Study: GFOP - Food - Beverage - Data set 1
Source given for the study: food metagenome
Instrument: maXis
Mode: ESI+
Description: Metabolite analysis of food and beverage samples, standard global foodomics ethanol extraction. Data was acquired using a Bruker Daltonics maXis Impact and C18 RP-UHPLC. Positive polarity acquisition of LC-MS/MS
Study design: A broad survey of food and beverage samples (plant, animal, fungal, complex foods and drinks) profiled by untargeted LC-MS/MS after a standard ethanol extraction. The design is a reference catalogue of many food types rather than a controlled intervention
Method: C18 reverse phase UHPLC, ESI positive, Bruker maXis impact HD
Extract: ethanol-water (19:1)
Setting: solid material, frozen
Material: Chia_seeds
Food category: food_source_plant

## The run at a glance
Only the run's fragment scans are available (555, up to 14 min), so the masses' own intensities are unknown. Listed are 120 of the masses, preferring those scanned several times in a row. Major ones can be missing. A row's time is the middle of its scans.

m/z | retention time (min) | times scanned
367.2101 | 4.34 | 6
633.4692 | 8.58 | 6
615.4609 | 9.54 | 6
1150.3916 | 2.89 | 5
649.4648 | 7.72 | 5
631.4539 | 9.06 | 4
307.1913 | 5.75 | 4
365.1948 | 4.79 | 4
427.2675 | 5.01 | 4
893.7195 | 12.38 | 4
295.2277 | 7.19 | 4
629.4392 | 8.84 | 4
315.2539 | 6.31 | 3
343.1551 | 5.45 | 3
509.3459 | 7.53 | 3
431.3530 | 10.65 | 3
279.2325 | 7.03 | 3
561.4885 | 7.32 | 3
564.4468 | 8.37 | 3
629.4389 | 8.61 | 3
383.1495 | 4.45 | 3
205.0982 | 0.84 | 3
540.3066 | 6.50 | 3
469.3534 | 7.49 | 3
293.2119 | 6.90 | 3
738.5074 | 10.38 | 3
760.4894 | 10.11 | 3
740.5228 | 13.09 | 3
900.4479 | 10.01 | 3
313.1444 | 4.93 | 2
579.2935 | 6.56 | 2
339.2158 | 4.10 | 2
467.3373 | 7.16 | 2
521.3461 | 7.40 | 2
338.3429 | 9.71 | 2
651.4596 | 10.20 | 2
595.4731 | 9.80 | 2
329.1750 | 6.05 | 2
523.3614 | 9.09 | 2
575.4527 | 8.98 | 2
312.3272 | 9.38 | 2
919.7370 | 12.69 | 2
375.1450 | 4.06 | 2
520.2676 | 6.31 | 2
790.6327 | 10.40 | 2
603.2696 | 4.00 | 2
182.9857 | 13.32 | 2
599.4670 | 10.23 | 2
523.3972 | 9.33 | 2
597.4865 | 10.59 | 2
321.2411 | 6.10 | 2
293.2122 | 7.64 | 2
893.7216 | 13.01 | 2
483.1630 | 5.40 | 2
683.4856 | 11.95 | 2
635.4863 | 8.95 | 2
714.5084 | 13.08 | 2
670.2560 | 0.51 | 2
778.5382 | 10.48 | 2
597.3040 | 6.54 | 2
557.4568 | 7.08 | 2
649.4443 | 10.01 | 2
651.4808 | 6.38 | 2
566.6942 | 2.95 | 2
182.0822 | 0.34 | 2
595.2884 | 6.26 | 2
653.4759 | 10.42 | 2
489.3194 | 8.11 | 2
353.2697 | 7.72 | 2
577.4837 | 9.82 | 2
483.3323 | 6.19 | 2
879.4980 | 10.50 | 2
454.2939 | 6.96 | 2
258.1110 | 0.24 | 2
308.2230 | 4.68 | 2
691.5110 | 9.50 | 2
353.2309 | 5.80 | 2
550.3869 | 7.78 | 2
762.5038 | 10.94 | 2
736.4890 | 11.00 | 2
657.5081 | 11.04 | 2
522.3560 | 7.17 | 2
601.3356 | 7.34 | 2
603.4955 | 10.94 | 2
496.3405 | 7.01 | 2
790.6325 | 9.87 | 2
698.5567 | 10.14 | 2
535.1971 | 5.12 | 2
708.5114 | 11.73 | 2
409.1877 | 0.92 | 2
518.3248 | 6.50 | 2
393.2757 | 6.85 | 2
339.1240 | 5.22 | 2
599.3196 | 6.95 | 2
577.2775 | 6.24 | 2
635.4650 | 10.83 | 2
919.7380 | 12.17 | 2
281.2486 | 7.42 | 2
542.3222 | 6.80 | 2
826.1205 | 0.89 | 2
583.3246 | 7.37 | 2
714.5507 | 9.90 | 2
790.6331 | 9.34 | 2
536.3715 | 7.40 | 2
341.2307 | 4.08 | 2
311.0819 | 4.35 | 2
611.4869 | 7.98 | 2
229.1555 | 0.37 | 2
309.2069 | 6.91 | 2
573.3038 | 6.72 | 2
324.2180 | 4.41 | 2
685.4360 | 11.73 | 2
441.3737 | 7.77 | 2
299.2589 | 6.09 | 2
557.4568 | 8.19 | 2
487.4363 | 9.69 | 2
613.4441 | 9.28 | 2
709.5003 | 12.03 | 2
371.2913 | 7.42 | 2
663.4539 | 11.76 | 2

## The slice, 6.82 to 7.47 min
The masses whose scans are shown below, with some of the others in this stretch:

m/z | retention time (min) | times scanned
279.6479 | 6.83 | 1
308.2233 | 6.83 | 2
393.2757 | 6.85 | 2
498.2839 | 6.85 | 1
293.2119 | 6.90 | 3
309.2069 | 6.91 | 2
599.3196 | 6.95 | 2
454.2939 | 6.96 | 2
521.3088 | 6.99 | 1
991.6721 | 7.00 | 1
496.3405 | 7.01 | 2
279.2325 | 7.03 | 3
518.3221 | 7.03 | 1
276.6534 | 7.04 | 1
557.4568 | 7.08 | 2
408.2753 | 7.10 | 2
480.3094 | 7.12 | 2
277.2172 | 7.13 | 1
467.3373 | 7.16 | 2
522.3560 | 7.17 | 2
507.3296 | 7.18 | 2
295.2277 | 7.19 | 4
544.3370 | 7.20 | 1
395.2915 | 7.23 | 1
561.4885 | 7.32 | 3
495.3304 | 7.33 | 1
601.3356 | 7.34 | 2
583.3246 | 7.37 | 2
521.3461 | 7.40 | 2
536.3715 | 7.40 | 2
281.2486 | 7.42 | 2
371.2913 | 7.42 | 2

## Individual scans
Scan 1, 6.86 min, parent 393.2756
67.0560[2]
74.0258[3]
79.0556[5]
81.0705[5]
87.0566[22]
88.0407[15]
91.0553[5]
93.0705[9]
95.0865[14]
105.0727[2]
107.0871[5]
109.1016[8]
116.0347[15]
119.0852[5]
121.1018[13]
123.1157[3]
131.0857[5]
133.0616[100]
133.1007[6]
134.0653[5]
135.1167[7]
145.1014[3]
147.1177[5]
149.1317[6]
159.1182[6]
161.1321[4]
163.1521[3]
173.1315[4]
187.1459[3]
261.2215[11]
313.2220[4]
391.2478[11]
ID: C22H37N2O4+; most likely C22H36N2O4 as [M+H]+. No structure assigned.

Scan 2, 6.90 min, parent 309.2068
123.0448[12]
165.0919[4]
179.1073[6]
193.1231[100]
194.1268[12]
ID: C18H29O4+; most likely C18H28O4 as [M+H]+. No structure assigned.

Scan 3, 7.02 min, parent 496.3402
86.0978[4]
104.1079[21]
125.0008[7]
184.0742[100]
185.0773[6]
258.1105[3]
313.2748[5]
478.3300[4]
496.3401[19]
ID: LPC 16:0, C24H50NO7P, [M+H]+; lysophosphatidylcholine by its class-specific fragments. Branching and the place of the chain on the backbone are not determined.

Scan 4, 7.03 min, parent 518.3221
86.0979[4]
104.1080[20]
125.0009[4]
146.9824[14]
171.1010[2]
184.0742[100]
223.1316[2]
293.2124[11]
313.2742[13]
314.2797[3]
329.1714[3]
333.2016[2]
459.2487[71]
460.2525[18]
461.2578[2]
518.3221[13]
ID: Comes out with scan 3, and together they fit one molecule, C24H50NO7P, as [M+H]+ there and [M+Na]+ here. That would make the ion C24H50NNaO7P+.

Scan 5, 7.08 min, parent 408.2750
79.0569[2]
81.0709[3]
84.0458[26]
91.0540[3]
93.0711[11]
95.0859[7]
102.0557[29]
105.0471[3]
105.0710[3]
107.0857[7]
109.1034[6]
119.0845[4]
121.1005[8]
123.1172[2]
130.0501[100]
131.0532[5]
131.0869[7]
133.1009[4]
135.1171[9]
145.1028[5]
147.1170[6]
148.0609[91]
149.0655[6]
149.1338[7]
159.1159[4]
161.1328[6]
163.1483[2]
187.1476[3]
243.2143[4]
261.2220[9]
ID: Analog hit: FA 20:3 amide of glutamic acid | [M+H]+ | delta -28.0313 | -C2H4. 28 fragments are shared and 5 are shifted. Ion C23H38NO5+, neutral C23H37NO5. Likely change: C2H4 fewer (chain two carbons shorter).

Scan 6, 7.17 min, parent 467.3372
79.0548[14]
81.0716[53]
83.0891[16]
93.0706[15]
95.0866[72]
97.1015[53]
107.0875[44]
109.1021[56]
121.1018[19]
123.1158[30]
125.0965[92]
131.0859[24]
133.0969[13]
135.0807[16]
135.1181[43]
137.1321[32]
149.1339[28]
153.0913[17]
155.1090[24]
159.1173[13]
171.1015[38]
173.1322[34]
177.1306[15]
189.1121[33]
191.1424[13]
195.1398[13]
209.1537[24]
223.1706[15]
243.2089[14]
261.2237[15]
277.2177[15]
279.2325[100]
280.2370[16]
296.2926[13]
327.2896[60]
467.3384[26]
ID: Best ion formula, uncertain: C27H47O6+.

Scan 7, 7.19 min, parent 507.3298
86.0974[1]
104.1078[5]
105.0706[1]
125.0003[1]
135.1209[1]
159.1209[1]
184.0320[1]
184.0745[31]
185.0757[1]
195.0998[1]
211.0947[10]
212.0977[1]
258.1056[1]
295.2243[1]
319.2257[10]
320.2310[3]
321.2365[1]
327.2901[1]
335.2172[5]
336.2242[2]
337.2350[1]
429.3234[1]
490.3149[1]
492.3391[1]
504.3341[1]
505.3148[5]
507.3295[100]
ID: A weak lead: LPC 17:2, C25H48NO7P, [M+H]+. What was isolated is the M+1 isotope of that ion.

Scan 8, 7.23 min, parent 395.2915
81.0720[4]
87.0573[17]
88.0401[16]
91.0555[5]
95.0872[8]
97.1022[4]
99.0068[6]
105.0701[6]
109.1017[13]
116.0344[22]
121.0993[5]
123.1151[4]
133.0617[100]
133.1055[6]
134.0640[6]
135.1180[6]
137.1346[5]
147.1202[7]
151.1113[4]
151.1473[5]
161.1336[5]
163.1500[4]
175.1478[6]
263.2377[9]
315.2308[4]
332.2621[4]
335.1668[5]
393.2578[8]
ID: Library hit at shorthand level: FA 18:2 amide of asparagine | C22H38N2O4 | [M+H]+.

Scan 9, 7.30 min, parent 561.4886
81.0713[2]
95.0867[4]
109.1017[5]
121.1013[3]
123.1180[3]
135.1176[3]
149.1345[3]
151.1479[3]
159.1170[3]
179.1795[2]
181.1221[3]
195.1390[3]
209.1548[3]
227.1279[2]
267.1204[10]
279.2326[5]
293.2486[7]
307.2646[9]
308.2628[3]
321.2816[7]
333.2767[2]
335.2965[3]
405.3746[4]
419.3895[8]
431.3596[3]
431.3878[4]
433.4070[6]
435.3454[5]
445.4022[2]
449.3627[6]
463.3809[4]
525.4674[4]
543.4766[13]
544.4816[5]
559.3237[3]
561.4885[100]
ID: Precursor loses 2 H2O to 525.4674. The ion is C36H65O4+.

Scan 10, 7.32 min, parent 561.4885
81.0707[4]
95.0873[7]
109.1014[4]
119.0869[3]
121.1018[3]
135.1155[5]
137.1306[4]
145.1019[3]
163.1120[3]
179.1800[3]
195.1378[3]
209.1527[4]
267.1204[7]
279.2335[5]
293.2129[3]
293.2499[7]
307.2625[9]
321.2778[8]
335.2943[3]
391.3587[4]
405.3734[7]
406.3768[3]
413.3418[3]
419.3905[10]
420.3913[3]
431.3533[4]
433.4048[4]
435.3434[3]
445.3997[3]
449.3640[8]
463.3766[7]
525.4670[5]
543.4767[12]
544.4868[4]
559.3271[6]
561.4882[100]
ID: The ion is C36H65O4+.

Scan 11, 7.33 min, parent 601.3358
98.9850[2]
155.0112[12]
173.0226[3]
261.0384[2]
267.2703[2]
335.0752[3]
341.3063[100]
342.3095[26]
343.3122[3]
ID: Probably LPI 18:0, C27H53O12P, as [M+H]+.

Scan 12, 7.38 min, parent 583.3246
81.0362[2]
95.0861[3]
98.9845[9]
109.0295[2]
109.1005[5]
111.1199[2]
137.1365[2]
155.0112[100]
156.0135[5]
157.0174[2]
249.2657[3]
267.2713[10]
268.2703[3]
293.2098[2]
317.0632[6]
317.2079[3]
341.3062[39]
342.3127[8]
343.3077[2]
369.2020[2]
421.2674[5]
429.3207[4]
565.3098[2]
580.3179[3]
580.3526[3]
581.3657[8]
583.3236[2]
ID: Probably LPI 18:0, C27H53O12P, as [M+H-H2O]+.

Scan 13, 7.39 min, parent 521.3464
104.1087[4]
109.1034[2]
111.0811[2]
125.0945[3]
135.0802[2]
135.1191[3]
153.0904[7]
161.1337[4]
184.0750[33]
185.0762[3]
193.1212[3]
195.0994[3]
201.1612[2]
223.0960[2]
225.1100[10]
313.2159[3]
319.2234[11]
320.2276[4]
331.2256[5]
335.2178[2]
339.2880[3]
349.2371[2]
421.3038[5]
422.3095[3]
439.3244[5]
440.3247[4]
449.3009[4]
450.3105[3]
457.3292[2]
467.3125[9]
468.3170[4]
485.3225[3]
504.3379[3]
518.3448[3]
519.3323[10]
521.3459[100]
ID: Small ions: 161.1337 C12H17+, 104.1087 C5H14NO+. No formula scored well. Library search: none.

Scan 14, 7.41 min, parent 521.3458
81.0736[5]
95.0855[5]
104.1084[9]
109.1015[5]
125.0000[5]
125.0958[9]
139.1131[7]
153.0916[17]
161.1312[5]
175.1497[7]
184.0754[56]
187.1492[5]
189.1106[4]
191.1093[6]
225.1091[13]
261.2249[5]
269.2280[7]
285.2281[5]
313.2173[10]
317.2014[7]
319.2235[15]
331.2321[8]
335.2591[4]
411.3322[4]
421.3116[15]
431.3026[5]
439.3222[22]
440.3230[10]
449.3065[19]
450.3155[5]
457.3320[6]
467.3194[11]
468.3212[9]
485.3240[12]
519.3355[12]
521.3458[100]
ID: Precursor loses CH2O2 + H2O to 457.3320. Small ions: 139.1131 C9H15O+, 109.1015 C8H13+, 104.1084 C5H14NO+, 95.0855 C7H11+. Commonly read as 104.1084 (choline), though other structures fit. No formula scored well. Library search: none.

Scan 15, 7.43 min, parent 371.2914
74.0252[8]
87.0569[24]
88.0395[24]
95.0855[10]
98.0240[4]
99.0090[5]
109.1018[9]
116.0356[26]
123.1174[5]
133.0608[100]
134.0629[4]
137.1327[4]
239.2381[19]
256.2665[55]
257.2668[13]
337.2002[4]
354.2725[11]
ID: [M+H]+ of C20H38N2O4; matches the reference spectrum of CCCCCCCCCCCCCCCC(=O)NC(CC(N)=O)C(=O)O. Chain isomers are possible.

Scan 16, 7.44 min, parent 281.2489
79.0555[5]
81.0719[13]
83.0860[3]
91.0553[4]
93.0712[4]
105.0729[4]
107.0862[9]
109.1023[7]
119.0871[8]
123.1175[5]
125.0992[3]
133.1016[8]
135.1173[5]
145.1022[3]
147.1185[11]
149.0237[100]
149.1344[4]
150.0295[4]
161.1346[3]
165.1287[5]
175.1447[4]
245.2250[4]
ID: Best ion formula, uncertain: C18H33O2+. Some main peaks are unassigned, so the spectrum may be mixed.

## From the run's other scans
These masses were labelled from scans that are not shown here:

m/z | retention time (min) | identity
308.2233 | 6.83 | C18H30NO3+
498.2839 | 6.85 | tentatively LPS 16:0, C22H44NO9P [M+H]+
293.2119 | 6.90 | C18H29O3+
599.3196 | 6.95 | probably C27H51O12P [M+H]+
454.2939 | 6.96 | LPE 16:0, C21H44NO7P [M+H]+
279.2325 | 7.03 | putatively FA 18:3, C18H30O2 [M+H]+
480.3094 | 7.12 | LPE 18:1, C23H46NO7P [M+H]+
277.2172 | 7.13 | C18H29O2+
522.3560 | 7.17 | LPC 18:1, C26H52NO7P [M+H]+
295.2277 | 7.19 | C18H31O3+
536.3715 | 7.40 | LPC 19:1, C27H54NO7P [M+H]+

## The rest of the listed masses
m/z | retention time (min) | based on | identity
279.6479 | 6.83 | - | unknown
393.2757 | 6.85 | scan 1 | probably C22H36N2O4 [M+H]+
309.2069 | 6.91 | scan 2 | probably C18H28O4 [M+H]+
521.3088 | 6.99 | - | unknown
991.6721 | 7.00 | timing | probably [2M+H]+ of the molecule that gives 496.3405 (LPC 16:0)
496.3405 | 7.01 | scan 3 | LPC 16:0, C24H50NO7P [M+H]+
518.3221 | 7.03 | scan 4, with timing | probably [M+Na]+ of the molecule that gives 496.3405 (LPC 16:0)
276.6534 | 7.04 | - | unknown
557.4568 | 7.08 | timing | probably [2M+H]+ of the molecule that gives 279.2325 (putatively FA 18:3)
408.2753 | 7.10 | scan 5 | probably C23H37NO5 [M+H]+
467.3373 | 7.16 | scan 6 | tentatively C27H47O6+
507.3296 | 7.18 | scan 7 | perhaps an isotope peak of C25H49NO7P+
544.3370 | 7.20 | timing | probably [M+Na]+ of the molecule that gives 522.3560 (LPC 18:1)
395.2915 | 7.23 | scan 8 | putatively FA 18:2 amide of asparagine, C22H38N2O4 [M+H]+
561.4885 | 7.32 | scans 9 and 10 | C36H65O4+
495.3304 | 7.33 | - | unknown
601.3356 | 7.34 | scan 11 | likely LPI 18:0, C27H53O12P [M+H]+
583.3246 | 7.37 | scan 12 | likely LPI 18:0, C27H53O12P [M+H-H2O]+
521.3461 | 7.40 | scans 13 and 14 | unknown
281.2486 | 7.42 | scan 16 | tentatively C18H33O2+ (the spectrum may be mixed)
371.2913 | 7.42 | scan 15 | putatively CCCCCCCCCCCCCCCC(=O)NC(CC(N)=O)C(=O)O or an isomer, C20H38N2O4 [M+H]+

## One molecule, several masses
- At 7.01 min, 3 masses probably come from one molecule, LPC 16:0 (C24H50NO7P): 496.3405 [M+H]+, 518.3221 [M+Na]+ and 991.6721 [2M+H]+.
- At 7.03 min, 2 masses probably come from one molecule, putatively FA 18:3 (C18H30O2): 279.2325 [M+H]+ and 557.4568 [2M+H]+.
- At 7.17 min, 2 masses probably come from one molecule, LPC 18:1 (C26H52NO7P): 522.3560 [M+H]+ and 544.3370 [M+Na]+.